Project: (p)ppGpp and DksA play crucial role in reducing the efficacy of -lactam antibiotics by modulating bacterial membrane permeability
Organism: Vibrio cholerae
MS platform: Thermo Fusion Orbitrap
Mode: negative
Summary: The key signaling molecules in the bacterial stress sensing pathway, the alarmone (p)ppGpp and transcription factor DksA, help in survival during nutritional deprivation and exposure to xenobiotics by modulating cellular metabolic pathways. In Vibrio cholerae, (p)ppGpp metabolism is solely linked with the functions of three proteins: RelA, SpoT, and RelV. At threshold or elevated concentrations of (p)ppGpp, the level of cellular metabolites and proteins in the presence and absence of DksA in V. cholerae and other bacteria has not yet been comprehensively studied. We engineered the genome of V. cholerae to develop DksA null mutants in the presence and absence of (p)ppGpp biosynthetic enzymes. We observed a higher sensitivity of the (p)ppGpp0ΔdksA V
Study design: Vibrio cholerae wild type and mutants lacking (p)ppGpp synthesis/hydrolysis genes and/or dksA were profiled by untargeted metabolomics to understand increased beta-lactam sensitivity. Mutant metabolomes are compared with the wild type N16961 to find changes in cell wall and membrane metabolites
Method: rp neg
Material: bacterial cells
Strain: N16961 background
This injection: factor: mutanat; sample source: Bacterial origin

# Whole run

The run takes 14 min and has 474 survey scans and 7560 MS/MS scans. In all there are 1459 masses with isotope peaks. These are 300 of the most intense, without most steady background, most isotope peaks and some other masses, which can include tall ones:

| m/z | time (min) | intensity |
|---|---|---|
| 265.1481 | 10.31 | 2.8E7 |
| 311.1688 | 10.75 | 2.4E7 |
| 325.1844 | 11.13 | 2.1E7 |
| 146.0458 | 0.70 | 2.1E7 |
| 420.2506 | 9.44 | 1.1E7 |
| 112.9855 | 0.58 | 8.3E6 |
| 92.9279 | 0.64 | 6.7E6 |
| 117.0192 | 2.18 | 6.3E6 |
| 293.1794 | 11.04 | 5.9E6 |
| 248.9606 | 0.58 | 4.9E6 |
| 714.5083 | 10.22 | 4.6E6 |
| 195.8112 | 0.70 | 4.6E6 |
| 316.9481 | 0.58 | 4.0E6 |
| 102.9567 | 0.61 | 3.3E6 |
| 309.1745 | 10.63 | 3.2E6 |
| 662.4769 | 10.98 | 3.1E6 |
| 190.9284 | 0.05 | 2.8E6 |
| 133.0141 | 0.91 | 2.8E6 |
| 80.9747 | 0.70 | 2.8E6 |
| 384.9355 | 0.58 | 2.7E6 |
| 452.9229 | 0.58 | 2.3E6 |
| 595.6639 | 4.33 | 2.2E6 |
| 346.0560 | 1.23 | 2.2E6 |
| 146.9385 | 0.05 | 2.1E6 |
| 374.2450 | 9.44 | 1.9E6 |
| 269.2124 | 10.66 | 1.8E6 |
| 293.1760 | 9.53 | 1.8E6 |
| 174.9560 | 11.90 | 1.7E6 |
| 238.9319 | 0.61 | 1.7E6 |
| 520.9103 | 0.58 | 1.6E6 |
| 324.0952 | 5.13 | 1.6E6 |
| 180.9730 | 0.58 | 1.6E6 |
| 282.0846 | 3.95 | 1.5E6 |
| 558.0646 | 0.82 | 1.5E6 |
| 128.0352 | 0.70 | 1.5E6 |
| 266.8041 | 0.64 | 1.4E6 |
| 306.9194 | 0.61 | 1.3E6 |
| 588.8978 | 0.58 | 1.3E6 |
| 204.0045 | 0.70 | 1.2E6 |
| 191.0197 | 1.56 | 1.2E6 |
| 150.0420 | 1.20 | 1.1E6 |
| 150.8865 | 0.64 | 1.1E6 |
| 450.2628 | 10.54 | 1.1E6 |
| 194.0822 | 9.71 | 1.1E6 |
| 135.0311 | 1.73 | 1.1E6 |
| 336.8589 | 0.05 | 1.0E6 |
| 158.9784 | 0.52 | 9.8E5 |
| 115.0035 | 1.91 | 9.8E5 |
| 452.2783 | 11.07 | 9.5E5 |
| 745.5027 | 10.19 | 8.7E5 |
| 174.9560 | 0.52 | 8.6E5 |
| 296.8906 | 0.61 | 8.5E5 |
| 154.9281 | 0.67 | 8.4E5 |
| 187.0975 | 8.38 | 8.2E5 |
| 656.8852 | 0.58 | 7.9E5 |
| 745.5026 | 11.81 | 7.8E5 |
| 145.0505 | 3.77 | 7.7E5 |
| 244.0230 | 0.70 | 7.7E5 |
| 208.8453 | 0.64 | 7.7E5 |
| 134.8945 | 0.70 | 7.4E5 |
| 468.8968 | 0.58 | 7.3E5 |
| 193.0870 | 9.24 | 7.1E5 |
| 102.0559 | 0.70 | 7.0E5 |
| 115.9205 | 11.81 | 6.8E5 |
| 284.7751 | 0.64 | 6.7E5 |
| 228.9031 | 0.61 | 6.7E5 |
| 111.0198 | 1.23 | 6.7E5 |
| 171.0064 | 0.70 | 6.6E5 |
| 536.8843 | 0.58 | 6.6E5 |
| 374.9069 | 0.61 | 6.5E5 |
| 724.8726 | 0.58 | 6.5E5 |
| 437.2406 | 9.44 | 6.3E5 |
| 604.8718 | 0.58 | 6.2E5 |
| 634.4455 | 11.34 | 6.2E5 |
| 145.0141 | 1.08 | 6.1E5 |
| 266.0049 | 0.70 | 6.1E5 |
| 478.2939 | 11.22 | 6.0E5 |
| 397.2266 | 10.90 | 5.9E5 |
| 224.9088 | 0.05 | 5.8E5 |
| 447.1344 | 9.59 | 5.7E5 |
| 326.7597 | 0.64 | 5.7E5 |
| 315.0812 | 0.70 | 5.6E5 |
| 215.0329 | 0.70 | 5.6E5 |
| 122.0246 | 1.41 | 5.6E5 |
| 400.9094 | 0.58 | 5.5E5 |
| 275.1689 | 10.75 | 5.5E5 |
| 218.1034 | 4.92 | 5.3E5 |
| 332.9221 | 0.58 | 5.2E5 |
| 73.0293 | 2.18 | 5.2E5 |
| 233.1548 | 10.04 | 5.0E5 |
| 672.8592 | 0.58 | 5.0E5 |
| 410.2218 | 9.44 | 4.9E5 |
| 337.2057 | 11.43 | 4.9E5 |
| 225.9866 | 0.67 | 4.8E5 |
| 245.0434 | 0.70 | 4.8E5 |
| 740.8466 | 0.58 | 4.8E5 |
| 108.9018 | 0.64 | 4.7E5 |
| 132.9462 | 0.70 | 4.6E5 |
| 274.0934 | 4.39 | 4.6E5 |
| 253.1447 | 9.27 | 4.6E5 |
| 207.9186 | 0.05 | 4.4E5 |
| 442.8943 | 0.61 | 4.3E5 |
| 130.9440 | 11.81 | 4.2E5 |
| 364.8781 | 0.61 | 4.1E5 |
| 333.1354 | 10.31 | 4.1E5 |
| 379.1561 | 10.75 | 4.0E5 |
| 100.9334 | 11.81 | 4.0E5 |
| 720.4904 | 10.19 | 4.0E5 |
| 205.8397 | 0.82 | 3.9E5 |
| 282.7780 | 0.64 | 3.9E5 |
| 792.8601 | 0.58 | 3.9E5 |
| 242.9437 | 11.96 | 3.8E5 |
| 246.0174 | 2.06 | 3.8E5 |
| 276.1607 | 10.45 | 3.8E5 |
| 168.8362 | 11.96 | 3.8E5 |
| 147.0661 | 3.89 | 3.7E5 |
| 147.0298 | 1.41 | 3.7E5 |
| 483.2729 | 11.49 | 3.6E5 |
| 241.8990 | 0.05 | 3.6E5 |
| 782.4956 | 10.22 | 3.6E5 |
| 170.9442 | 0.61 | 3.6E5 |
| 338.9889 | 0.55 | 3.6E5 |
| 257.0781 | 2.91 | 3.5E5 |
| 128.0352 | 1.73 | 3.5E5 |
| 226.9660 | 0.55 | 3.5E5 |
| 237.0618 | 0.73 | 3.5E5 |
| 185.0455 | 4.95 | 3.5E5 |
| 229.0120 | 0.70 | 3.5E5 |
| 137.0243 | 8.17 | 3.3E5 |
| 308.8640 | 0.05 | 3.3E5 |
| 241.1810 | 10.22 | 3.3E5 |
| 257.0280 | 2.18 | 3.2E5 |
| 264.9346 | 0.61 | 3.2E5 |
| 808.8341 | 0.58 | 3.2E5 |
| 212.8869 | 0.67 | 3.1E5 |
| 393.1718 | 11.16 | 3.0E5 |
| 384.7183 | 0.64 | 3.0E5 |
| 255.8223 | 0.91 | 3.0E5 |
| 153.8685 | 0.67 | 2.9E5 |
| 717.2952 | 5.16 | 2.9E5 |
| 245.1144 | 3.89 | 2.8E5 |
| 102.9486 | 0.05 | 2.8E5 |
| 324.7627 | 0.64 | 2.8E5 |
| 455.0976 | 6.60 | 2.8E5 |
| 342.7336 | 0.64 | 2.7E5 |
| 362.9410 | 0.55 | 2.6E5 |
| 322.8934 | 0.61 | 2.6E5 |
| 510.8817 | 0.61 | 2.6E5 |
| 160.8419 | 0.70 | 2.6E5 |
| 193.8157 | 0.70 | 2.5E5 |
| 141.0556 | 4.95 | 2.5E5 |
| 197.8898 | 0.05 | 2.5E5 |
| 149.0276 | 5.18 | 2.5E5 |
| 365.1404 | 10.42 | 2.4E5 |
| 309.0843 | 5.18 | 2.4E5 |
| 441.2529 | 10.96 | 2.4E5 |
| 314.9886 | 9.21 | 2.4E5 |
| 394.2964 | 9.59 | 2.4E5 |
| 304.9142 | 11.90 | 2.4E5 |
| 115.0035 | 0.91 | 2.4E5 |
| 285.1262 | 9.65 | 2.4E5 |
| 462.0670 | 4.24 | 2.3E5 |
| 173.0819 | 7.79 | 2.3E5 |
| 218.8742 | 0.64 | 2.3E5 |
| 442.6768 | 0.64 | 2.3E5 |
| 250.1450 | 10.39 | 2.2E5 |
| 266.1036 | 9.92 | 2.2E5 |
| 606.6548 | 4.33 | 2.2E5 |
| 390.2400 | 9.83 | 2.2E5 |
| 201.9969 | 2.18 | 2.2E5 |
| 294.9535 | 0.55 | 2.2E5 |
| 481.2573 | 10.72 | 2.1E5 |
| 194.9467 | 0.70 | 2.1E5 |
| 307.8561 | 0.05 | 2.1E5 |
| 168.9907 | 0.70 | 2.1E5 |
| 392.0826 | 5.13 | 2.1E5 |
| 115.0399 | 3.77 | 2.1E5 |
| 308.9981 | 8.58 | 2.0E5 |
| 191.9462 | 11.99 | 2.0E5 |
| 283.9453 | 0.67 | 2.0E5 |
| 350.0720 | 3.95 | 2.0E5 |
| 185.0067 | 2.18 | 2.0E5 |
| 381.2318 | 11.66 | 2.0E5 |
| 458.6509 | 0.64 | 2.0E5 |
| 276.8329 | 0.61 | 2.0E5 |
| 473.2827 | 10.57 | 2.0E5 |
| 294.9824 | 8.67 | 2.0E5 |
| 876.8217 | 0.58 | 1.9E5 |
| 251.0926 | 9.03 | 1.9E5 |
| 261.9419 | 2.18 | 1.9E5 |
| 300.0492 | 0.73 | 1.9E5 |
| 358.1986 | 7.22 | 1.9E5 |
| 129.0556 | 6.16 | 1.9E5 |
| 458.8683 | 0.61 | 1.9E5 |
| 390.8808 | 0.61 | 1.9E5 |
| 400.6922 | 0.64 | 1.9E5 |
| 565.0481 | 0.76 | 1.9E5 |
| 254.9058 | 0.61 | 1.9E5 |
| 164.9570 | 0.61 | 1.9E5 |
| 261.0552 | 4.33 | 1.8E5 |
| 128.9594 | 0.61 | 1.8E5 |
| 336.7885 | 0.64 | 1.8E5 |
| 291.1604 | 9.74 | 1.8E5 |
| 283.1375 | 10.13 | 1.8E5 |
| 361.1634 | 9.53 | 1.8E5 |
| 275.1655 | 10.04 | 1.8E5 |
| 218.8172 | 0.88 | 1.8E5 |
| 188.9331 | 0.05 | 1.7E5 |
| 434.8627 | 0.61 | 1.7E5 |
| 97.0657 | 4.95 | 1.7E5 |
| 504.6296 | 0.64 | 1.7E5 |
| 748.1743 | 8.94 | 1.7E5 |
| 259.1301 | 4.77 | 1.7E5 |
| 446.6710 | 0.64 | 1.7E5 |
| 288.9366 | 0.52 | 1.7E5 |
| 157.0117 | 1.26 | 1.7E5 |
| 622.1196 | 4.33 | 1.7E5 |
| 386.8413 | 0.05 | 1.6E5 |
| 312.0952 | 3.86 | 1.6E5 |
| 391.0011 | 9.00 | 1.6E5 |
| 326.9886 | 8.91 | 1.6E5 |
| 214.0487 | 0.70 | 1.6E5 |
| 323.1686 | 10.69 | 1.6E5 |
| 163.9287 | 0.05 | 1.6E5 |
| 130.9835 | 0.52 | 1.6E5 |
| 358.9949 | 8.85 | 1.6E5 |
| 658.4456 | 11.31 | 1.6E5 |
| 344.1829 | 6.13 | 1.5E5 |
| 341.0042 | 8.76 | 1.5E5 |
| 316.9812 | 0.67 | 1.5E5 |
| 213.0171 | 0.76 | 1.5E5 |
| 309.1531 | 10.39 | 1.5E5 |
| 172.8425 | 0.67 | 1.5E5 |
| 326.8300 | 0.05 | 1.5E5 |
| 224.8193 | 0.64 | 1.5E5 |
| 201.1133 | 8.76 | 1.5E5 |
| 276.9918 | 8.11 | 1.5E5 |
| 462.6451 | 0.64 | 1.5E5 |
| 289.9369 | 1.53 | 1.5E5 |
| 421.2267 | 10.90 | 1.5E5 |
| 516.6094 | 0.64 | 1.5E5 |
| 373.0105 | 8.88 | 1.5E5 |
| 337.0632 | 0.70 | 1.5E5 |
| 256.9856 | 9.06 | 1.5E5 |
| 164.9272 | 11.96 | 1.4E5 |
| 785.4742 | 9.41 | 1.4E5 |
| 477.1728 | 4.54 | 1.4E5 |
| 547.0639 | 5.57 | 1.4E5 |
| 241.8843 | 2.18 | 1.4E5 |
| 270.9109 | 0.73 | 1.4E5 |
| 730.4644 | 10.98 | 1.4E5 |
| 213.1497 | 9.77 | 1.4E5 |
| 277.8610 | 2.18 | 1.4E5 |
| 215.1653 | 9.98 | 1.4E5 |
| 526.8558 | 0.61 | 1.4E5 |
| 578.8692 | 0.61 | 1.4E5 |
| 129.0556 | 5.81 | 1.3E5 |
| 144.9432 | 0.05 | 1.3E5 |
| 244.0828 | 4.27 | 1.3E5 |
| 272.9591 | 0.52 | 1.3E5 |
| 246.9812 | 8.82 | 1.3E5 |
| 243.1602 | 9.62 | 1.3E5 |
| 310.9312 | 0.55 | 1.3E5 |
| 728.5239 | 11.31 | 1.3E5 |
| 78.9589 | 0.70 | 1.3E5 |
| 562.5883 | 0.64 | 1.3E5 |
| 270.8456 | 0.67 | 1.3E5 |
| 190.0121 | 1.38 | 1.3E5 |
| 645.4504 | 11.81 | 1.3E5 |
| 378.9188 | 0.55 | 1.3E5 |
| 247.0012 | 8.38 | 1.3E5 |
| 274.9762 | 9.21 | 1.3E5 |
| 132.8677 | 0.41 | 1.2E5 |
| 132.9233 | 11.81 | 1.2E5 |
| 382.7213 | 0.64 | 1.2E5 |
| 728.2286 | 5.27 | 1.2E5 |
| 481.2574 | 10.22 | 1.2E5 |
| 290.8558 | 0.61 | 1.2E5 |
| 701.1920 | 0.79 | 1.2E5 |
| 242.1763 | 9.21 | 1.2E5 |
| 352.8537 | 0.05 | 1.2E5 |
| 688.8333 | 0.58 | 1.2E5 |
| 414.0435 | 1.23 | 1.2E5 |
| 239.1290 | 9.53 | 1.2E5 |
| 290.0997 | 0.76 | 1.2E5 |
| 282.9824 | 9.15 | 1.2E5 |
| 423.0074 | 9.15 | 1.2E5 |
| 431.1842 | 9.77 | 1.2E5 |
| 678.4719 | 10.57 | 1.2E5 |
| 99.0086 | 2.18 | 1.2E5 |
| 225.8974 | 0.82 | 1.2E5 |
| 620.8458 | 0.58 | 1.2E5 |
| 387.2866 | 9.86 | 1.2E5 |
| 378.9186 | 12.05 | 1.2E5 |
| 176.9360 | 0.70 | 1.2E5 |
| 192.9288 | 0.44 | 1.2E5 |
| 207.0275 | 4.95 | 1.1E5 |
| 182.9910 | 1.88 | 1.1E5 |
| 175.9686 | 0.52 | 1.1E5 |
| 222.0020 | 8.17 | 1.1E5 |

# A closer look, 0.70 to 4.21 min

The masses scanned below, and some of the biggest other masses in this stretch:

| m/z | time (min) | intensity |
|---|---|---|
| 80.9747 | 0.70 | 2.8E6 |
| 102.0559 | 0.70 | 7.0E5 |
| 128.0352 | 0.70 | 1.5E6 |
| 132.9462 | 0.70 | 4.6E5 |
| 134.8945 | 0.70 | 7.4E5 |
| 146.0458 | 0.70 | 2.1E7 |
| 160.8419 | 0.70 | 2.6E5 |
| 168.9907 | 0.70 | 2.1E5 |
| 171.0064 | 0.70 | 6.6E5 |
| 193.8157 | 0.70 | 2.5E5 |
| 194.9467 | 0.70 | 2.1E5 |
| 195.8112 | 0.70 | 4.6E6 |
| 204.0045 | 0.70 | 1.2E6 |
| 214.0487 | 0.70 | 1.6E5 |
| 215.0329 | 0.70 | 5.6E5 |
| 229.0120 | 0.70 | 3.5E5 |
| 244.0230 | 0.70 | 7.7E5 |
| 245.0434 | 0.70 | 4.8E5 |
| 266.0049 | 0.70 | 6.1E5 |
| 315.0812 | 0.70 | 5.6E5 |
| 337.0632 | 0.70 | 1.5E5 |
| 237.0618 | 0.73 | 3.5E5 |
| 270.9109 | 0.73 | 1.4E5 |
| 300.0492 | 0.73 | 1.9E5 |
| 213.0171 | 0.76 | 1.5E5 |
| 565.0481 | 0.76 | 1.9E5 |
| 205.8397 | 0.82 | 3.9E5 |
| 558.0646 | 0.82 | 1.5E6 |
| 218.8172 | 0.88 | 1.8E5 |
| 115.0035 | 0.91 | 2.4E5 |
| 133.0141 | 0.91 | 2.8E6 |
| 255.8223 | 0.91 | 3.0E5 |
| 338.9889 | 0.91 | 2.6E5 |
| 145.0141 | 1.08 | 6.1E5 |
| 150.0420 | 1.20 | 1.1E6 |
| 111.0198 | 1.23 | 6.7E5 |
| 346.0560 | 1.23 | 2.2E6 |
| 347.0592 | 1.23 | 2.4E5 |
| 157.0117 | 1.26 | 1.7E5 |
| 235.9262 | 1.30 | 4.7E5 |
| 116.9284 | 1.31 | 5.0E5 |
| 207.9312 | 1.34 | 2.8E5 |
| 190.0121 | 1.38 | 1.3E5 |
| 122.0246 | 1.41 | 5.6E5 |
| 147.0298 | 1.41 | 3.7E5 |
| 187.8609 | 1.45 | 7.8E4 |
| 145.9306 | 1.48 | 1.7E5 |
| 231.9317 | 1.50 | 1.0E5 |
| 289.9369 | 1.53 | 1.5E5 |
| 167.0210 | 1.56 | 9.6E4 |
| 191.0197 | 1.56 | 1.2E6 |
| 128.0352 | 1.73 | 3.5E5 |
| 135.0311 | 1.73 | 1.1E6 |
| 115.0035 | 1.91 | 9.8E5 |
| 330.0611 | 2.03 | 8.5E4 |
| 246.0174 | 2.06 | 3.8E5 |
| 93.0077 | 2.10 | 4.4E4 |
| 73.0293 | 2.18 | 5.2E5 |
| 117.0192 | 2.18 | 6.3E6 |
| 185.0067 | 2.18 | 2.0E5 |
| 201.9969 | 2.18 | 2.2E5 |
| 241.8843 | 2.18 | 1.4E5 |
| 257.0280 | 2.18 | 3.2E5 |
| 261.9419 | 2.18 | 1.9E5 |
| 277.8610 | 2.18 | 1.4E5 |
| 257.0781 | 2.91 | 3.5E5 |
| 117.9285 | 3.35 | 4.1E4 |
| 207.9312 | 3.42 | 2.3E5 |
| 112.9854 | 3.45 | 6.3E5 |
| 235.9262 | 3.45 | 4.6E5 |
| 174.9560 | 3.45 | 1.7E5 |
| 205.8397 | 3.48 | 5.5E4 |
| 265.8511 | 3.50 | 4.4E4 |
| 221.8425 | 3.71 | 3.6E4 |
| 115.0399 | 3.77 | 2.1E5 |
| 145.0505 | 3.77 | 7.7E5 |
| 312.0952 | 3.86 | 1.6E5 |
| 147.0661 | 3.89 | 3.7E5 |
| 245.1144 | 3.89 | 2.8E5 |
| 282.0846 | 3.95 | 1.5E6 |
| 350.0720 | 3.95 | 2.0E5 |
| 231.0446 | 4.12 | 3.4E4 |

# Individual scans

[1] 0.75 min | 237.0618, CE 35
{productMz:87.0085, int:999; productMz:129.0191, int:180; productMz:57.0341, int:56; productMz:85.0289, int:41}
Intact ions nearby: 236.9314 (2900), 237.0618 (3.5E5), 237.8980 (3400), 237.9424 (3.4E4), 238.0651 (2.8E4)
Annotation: [M-H]- of C8H14O8; best candidate, uncertain: O=C(O)C(=O)CC(O)C(O)C(O)C(O)CO.
Fragment ions: 57.0341 C3H5O- (loss of C5H8O7); 85.0289 C4H5O2- (loss of C4H8O6); 87.0085 C3H3O3- (loss of C5H10O5); 129.0191 C5H5O4- (loss of C3H8O4)
Candidates for C8H14O8 [M-H]-, with the chance of each: O=C(O)C(=O)CC(O)C(O)C(O)C(O)CO 0.52; 3-Deoxy-manno-oct-2-ulosonic acid, O=C(O)C1(O)CC(O)C(O)C(C(O)CO)O1 0.26; none of these 0.22

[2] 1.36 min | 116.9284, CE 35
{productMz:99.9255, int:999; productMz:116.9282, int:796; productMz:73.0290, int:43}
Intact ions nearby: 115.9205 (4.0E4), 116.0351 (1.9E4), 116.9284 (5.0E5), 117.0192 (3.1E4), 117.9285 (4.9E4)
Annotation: Likely inorganic or metal-containing ion.

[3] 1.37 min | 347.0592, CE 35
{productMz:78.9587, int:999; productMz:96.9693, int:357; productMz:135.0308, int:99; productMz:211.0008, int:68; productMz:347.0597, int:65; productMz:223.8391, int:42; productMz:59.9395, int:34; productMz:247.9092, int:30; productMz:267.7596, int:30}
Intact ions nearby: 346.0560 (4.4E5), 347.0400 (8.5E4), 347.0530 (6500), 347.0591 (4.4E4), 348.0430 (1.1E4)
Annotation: [M-H]- of C10H14N5O7P, probably adenosine 5'-monophosphate, Nc1ncnc2c1ncn2C1OC(COP(=O)(O)O)C(O)C1O. What was isolated is the M+1 isotope of that ion. The spectrum may be mixed.

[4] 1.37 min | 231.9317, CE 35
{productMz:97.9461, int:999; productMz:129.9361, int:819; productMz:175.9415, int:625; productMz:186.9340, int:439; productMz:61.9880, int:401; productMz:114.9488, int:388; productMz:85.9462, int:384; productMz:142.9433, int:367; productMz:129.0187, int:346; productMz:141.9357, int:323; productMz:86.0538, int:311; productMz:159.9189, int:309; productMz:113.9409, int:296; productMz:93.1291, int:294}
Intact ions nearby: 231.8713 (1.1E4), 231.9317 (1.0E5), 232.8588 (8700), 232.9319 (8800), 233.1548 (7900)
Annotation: Likely inorganic or metal-containing ion.

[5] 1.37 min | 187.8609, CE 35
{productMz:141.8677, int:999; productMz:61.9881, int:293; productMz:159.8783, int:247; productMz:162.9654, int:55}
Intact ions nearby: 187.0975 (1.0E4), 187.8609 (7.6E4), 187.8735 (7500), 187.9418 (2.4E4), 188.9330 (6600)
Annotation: Likely inorganic or metal-containing ion.

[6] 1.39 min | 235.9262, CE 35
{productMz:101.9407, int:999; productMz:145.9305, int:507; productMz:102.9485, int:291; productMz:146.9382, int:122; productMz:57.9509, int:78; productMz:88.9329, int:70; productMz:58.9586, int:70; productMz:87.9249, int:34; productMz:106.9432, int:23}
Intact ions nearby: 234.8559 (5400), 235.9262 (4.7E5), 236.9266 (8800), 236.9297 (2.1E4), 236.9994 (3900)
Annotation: Likely inorganic or metal-containing ion.

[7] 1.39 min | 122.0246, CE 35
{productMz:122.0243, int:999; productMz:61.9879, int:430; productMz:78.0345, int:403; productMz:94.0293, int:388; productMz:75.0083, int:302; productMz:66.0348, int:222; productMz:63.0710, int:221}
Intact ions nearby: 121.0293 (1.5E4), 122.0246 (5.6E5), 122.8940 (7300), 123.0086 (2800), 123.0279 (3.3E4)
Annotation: The ion is C6H4NO2-.
Fragment ions: 66.0348 C4H4N- (loss of C2O2); 78.0345 C5H4N- (loss of CO2); 94.0293 C5H4NO- (loss of CO); 122.0243 C6H4NO2- (precursor)

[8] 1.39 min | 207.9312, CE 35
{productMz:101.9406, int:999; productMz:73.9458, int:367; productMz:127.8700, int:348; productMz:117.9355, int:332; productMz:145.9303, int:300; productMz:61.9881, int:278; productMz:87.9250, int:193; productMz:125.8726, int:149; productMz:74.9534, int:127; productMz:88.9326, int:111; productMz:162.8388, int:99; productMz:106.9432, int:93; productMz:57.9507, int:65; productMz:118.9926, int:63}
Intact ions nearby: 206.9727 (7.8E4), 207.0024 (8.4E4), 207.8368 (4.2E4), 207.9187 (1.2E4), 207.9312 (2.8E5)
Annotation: Likely inorganic or metal-containing ion.

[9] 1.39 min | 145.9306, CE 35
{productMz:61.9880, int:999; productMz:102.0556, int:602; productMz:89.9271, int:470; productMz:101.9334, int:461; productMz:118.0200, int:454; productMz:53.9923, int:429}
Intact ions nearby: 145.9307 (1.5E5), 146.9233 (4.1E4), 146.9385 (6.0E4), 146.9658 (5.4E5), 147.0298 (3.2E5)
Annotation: Likely inorganic or metal-containing ion. This scan alone may not settle the call.

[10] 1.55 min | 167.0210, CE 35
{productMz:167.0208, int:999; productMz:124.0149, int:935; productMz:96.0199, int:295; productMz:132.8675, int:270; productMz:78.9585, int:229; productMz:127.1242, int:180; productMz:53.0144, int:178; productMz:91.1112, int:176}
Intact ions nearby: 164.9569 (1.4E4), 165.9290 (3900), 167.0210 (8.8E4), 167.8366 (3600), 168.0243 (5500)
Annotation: [M-H]- of C5H4N4O3, probably Uric acid, O=c1[nH]c(=O)c2[nH]c(O)nc2[nH]1.
Fragment ions: 53.0144 C2HN2- (loss of C3H2N2O3); 96.0199 C3H2N3O- (loss of C2HNO2); 124.0149 C4H2N3O2- (loss of HNCO); 167.0208 C5H3N4O3- (precursor)
Candidates for C5H4N4O3 [M-H]-, with the chance of each: Uric acid, O=c1[nH]c(=O)c2[nH]c(O)nc2[nH]1 0.78; 2,4-dihydro-1H-pyrazolo[4,3-d]pyrimidine-3,5,7-trione, O=c1[nH]c(=O)c2[nH][nH]c(=O)c2[nH]1 0.03; none of these 0.19

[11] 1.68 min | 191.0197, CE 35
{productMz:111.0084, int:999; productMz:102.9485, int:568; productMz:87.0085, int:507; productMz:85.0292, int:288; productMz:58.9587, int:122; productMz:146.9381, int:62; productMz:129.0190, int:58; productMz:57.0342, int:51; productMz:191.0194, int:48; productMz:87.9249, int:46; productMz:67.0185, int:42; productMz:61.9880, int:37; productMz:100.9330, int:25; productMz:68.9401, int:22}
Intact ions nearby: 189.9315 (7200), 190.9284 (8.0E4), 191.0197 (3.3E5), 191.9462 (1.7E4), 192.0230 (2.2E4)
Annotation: Level 2: Citric acid | C6H8O7 | [M-H]- | O=C(O)CC(O)(CC(=O)O)C(=O)O.
Fragment ions: 57.0342 C3H5O- (loss of C3H2O6); 67.0185 C4H3O- (loss of C2H4O6); 85.0292 C4H5O2- (loss of C2H2O5); 87.0085 C3H3O3- (loss of C3H4O4); 111.0084 C5H3O3- (loss of CH4O4); 129.0190 C5H5O4- (loss of CH2O3); 191.0194 C6H7O7- (precursor)

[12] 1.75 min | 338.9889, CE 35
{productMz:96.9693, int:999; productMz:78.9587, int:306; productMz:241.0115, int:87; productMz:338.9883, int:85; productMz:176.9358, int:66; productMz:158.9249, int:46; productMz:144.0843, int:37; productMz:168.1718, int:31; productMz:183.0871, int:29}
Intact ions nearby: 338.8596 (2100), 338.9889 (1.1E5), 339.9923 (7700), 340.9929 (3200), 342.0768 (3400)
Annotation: Ion C6H13O12P2-, likely [M-H]- of C6H14O12P2; structure open. Class: Organooxygen compounds.
Fragment ions: 78.9587 O3P-; 96.9693 H2O4P-; 241.0115 C6H10O8P- (loss of H3PO4); 338.9883 C6H13O12P2- (precursor)

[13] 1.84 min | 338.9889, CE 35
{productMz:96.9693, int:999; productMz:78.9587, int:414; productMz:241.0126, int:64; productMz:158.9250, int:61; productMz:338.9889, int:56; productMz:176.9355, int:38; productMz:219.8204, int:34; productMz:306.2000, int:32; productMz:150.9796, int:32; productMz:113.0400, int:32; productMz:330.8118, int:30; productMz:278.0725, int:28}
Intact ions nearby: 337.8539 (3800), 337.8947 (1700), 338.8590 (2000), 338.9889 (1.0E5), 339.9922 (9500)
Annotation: Ion C6H13O12P2-, likely [M-H]- of C6H14O12P2; structure open.
Fragment ions: 78.9587 O3P-; 96.9693 H2O4P-; 241.0126 C6H10O8P- (loss of H3PO4); 338.9889 C6H13O12P2- (precursor)

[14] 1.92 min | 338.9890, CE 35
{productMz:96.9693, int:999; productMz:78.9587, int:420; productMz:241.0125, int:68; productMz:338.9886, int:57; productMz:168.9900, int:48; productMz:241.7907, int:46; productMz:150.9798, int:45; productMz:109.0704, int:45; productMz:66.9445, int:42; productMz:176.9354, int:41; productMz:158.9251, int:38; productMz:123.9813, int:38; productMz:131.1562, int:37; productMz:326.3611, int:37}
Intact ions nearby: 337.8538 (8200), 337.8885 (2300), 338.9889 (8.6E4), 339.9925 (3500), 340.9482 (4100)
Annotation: Ion C6H13O12P2-, likely [M-H]- of C6H14O12P2; structure open.
Fragment ions: 78.9587 O3P-; 96.9693 H2O4P-; 150.9798 C3H4O5P- (loss of C3H9O7P); 168.9900 C3H6O6P- (loss of C3H7O6P); 241.0125 C6H10O8P- (loss of H3PO4); 338.9886 C6H13O12P2- (precursor)

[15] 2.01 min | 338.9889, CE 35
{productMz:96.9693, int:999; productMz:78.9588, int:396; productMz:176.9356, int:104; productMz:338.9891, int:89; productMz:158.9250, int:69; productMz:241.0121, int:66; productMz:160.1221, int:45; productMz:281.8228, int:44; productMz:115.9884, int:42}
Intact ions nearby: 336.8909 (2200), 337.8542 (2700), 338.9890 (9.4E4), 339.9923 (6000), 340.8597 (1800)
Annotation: Ion C6H13O12P2-, likely [M-H]- of C6H14O12P2; structure open.
Fragment ions: 78.9588 O3P-; 96.9693 H2O4P-; 241.0121 C6H10O8P- (loss of H3PO4); 338.9891 C6H13O12P2- (precursor)

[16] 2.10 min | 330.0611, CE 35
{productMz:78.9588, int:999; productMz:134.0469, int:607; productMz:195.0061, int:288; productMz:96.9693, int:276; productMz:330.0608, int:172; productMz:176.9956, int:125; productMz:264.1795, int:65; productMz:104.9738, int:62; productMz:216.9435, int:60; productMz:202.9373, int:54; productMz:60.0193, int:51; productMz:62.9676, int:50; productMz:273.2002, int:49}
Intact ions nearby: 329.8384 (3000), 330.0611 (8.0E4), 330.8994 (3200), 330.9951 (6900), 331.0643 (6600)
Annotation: Level 2: Deoxyadenosine monophosphate | C10H14N5O6P | [M-H]- | n1cnc(N)c2ncn(C3CC(O)C(COP(=O)(O)O)O3)c12.
Fragment ions: 78.9588 O3P- metaphosphate; 96.9693 H2O4P- dihydrogen phosphate; 134.0469 C5H4N5- deprotonated adenine; 176.9956 C5H6O5P- (loss of C5H7N5O); 195.0061 C5H8O6P- (loss of C5H5N5); 330.0608 C10H13N5O6P- (precursor)

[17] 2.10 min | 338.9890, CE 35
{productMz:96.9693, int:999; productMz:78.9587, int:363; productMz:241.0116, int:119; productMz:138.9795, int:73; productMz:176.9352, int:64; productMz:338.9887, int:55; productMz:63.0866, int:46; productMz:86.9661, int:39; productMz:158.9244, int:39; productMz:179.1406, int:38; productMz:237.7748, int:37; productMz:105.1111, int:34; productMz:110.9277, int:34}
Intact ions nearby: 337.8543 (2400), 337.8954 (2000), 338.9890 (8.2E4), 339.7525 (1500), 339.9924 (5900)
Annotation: Ion C6H13O12P2-, likely [M-H]- of C6H14O12P2; structure open.
Fragment ions: 78.9587 O3P-; 96.9693 H2O4P-; 138.9795 C2H4O5P-; 241.0116 C6H10O8P- (loss of H3PO4); 338.9887 C6H13O12P2- (precursor)

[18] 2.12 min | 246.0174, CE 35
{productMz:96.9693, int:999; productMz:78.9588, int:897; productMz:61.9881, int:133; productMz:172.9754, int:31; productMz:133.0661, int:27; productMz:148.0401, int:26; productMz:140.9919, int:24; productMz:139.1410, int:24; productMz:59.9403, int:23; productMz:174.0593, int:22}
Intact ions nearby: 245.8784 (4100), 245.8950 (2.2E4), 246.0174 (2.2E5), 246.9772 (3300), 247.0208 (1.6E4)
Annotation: The ion is C8H9NO6P-.
Fragment ions: 78.9588 O3P- (loss of C8H9NO3); 96.9693 H2O4P- (loss of C8H7NO2)

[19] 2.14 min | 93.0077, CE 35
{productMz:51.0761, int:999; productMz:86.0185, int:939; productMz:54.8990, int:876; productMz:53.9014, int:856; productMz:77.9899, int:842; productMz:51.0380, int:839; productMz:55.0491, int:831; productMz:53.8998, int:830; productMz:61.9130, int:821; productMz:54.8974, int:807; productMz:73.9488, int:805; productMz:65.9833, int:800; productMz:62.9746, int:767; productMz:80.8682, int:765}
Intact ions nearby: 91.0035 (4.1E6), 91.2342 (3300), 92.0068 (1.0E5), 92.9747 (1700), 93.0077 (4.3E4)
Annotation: Likely inorganic or metal-containing ion.

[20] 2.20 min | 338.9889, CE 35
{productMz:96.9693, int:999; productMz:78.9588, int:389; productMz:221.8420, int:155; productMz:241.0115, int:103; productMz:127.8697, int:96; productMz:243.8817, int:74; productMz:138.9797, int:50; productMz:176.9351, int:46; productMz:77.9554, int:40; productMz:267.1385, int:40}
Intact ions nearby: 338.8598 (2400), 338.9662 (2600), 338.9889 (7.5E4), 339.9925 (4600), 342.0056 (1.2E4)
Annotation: Ion C6H13O12P2-, likely [M-H]- of C6H14O12P2; structure open. Class: Organooxygen compounds.
Fragment ions: 78.9588 O3P-; 96.9693 H2O4P-; 138.9797 C2H4O5P-; 241.0115 C6H10O8P- (loss of H3PO4)

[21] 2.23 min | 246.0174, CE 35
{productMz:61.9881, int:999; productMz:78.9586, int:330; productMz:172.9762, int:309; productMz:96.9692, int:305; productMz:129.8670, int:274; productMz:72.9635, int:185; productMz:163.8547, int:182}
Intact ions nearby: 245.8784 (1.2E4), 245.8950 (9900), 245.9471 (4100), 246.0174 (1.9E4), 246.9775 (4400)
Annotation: The ion is C8H9NO6P-.
Fragment ions: 78.9586 O3P- (loss of C8H9NO3); 96.9692 H2O4P- (loss of C8H7NO2)

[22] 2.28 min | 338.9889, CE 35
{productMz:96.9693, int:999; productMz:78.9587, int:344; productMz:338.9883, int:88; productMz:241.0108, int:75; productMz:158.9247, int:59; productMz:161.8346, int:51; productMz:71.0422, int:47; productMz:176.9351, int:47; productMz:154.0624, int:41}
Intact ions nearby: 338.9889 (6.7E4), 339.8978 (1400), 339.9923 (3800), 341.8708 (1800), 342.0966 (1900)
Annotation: Ion C6H13O12P2-, likely [M-H]- of C6H14O12P2; structure open.
Fragment ions: 78.9587 O3P-; 96.9693 H2O4P-; 241.0108 C6H10O8P- (loss of H3PO4); 338.9883 C6H13O12P2- (precursor)

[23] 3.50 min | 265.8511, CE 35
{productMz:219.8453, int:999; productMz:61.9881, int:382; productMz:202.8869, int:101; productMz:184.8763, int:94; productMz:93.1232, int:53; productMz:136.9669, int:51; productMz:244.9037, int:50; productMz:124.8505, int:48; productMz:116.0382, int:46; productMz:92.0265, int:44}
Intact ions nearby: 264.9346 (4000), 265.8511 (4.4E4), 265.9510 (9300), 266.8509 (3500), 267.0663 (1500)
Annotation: Likely inorganic or metal-containing ion.

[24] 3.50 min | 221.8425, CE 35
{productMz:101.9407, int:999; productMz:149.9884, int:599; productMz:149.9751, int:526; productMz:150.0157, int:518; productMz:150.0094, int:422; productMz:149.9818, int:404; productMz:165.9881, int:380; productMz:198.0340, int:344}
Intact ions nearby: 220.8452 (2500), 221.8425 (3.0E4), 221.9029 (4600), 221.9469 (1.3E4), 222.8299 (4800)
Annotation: Likely inorganic or metal-containing ion. This scan alone may not settle the call.

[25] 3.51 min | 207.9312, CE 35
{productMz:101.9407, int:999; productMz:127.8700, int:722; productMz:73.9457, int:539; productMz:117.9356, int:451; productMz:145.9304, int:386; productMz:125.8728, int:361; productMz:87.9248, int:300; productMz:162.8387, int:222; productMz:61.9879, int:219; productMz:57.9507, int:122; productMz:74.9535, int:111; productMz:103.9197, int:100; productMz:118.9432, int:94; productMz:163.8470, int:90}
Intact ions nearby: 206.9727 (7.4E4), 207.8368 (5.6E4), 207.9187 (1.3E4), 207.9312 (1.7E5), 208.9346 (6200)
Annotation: Likely inorganic or metal-containing ion.

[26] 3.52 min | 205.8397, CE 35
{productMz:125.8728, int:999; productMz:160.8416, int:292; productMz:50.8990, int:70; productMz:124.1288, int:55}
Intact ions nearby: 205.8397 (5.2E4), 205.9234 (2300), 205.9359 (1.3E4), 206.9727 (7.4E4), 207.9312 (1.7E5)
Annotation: Likely inorganic or metal-containing ion.

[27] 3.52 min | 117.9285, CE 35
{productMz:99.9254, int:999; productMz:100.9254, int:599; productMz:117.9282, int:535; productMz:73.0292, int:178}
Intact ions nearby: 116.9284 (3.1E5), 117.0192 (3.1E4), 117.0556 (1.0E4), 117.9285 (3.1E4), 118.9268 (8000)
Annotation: Likely inorganic or metal-containing ion.

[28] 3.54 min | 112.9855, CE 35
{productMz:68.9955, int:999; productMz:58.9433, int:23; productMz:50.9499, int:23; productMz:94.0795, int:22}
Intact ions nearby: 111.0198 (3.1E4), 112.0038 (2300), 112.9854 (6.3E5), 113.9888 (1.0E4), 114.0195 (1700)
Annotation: [M-H]- of C2HF3O2, probably Trifluoroacetic acid, O=C(O)C(F)(F)F. Class: Carboxylic acids and derivatives.
Fragment ions: 68.9955 CF3- (loss of CO2)
Candidates for C2HF3O2 [M-H]-, with the chance of each: Trifluoroacetic acid, O=C(O)C(F)(F)F 0.79; none of these 0.21

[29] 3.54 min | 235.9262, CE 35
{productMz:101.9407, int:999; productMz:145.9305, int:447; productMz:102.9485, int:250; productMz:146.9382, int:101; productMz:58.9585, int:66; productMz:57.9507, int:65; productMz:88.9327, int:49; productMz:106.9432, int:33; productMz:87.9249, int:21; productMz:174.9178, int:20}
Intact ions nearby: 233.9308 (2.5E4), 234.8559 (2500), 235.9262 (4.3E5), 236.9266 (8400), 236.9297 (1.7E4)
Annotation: Likely inorganic or metal-containing ion.

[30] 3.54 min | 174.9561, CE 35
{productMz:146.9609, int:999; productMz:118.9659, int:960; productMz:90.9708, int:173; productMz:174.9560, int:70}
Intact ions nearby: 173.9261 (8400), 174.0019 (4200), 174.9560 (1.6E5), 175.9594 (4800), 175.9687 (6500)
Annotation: Likely calcium adduct ion: CaC3H3O6-.

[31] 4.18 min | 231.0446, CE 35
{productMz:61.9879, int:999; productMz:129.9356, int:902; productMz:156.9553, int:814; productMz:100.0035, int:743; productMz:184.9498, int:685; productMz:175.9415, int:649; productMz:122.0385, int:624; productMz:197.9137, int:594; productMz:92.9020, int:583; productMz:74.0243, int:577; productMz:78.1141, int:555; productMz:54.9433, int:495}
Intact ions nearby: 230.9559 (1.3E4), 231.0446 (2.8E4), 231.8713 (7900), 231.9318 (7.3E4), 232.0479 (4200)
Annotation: Likely inorganic or metal-containing ion.

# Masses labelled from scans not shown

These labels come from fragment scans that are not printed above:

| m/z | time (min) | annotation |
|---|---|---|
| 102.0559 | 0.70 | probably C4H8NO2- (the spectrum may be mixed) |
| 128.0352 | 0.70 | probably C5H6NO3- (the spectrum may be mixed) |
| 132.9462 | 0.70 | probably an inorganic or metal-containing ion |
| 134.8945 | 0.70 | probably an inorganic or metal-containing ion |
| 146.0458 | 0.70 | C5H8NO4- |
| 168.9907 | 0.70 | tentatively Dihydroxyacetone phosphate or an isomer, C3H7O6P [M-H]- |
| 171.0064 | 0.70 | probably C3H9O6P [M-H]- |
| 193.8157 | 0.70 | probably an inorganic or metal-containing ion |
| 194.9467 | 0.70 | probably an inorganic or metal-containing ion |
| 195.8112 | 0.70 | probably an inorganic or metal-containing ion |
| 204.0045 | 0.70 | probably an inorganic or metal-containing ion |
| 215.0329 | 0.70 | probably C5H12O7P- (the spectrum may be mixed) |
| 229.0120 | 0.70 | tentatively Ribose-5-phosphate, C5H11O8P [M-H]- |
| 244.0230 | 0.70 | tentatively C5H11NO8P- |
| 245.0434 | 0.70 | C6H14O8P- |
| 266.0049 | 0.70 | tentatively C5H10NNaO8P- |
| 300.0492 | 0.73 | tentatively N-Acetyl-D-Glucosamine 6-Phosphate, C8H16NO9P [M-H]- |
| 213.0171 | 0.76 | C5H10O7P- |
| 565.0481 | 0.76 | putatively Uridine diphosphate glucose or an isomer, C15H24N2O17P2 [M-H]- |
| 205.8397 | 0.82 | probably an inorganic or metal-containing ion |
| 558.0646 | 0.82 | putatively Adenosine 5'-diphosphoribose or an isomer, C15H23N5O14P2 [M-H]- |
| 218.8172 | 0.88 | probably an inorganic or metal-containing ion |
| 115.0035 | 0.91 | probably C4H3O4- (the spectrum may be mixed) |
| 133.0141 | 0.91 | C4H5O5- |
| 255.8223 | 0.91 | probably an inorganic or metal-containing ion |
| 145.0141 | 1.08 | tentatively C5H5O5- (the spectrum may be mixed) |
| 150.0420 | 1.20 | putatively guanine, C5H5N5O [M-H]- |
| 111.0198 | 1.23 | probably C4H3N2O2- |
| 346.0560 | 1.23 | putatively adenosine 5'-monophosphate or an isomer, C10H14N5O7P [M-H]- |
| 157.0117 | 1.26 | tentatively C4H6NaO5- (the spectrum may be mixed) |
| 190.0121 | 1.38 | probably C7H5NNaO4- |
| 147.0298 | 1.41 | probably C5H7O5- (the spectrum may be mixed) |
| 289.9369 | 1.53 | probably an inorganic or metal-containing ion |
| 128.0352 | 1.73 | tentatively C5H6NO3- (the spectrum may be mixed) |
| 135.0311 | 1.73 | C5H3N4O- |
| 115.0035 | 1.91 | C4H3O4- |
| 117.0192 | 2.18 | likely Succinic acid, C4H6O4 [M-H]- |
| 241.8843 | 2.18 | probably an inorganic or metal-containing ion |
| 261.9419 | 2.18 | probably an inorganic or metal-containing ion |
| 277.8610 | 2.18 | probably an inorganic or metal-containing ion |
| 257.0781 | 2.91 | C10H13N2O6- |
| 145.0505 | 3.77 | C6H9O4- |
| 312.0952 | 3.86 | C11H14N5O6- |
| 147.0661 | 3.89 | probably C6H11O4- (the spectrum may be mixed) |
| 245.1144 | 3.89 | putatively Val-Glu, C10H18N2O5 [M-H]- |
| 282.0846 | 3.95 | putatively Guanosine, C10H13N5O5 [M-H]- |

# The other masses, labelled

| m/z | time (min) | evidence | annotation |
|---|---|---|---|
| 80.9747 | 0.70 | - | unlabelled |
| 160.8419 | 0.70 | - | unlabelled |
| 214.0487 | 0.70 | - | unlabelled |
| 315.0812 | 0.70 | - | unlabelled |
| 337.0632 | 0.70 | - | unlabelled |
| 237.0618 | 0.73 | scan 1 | tentatively O=C(O)C(=O)CC(O)C(O)C(O)C(O)CO, C8H14O8 [M-H]- |
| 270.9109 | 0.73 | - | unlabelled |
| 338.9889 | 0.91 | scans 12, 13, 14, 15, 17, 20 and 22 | probably C6H14O12P2 [M-H]- |
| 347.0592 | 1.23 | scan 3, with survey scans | probably an isotope peak of 346.0560 |
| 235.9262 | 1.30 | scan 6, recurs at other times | probably an inorganic or metal-containing ion (perhaps background, or a peak's tail) |
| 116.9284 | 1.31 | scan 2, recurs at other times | probably an inorganic or metal-containing ion (perhaps background, or a peak's tail) |
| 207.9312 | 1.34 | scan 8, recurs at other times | probably an inorganic or metal-containing ion (perhaps background, or a peak's tail) |
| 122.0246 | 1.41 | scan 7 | C6H4NO2- |
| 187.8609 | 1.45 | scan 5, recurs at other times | probably an inorganic or metal-containing ion (perhaps background, or a peak's tail) |
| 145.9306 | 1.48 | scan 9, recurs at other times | probably an inorganic or metal-containing ion (perhaps background, or a peak's tail) |
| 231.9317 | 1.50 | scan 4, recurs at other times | probably an inorganic or metal-containing ion (perhaps background, or a peak's tail) |
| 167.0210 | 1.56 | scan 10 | likely Uric acid, C5H4N4O3 [M-H]- |
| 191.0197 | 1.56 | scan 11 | putatively Citric acid, C6H8O7 [M-H]- |
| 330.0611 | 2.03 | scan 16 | putatively Deoxyadenosine monophosphate, C10H14N5O6P [M-H]- |
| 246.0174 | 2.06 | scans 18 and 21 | C8H9NO6P- |
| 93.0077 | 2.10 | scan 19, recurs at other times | probably an inorganic or metal-containing ion (perhaps background, or a peak's tail) |
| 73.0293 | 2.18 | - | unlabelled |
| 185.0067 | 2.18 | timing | probably [M-H+HCOONa]- of the molecule that gives 117.0192 (likely Succinic acid) |
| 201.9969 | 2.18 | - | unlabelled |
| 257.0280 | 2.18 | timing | probably [2M+Na-2H]- of the molecule that gives 117.0192 (likely Succinic acid) |
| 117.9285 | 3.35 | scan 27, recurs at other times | probably an inorganic or metal-containing ion (perhaps background, or a peak's tail) |
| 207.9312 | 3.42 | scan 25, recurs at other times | probably an inorganic or metal-containing ion (perhaps background, or a peak's tail) |
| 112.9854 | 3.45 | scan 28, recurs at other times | likely Trifluoroacetic acid, C2HF3O2 [M-H]-, usually a lab contaminant (perhaps background, or a peak's tail) |
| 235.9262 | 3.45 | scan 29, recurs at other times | probably an inorganic or metal-containing ion (perhaps background, or a peak's tail) |
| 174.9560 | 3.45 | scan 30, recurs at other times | probably a calcium adduct ion (perhaps background, or a peak's tail) |
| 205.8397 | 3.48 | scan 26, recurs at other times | probably an inorganic or metal-containing ion (perhaps background, or a peak's tail) |
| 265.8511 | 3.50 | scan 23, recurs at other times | probably an inorganic or metal-containing ion (perhaps background, or a peak's tail) |
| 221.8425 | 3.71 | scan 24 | probably an inorganic or metal-containing ion |
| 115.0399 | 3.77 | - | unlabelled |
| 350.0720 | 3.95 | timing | probably [M-H+HCOONa]- of the molecule that gives 282.0846 (putatively Guanosine) |
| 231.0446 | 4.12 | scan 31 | probably an inorganic or metal-containing ion |

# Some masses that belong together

- At 2.18 min, 3 masses probably come from one molecule, likely Succinic acid (C4H6O4): 117.0192 [M-H]-, 185.0067 [M-H+HCOONa]- and 257.0280 [2M+Na-2H]-.
- At 3.95 min, 2 masses probably come from one molecule, putatively Guanosine (C10H13N5O5): 282.0846 [M-H]- and 350.0720 [M-H+HCOONa]-.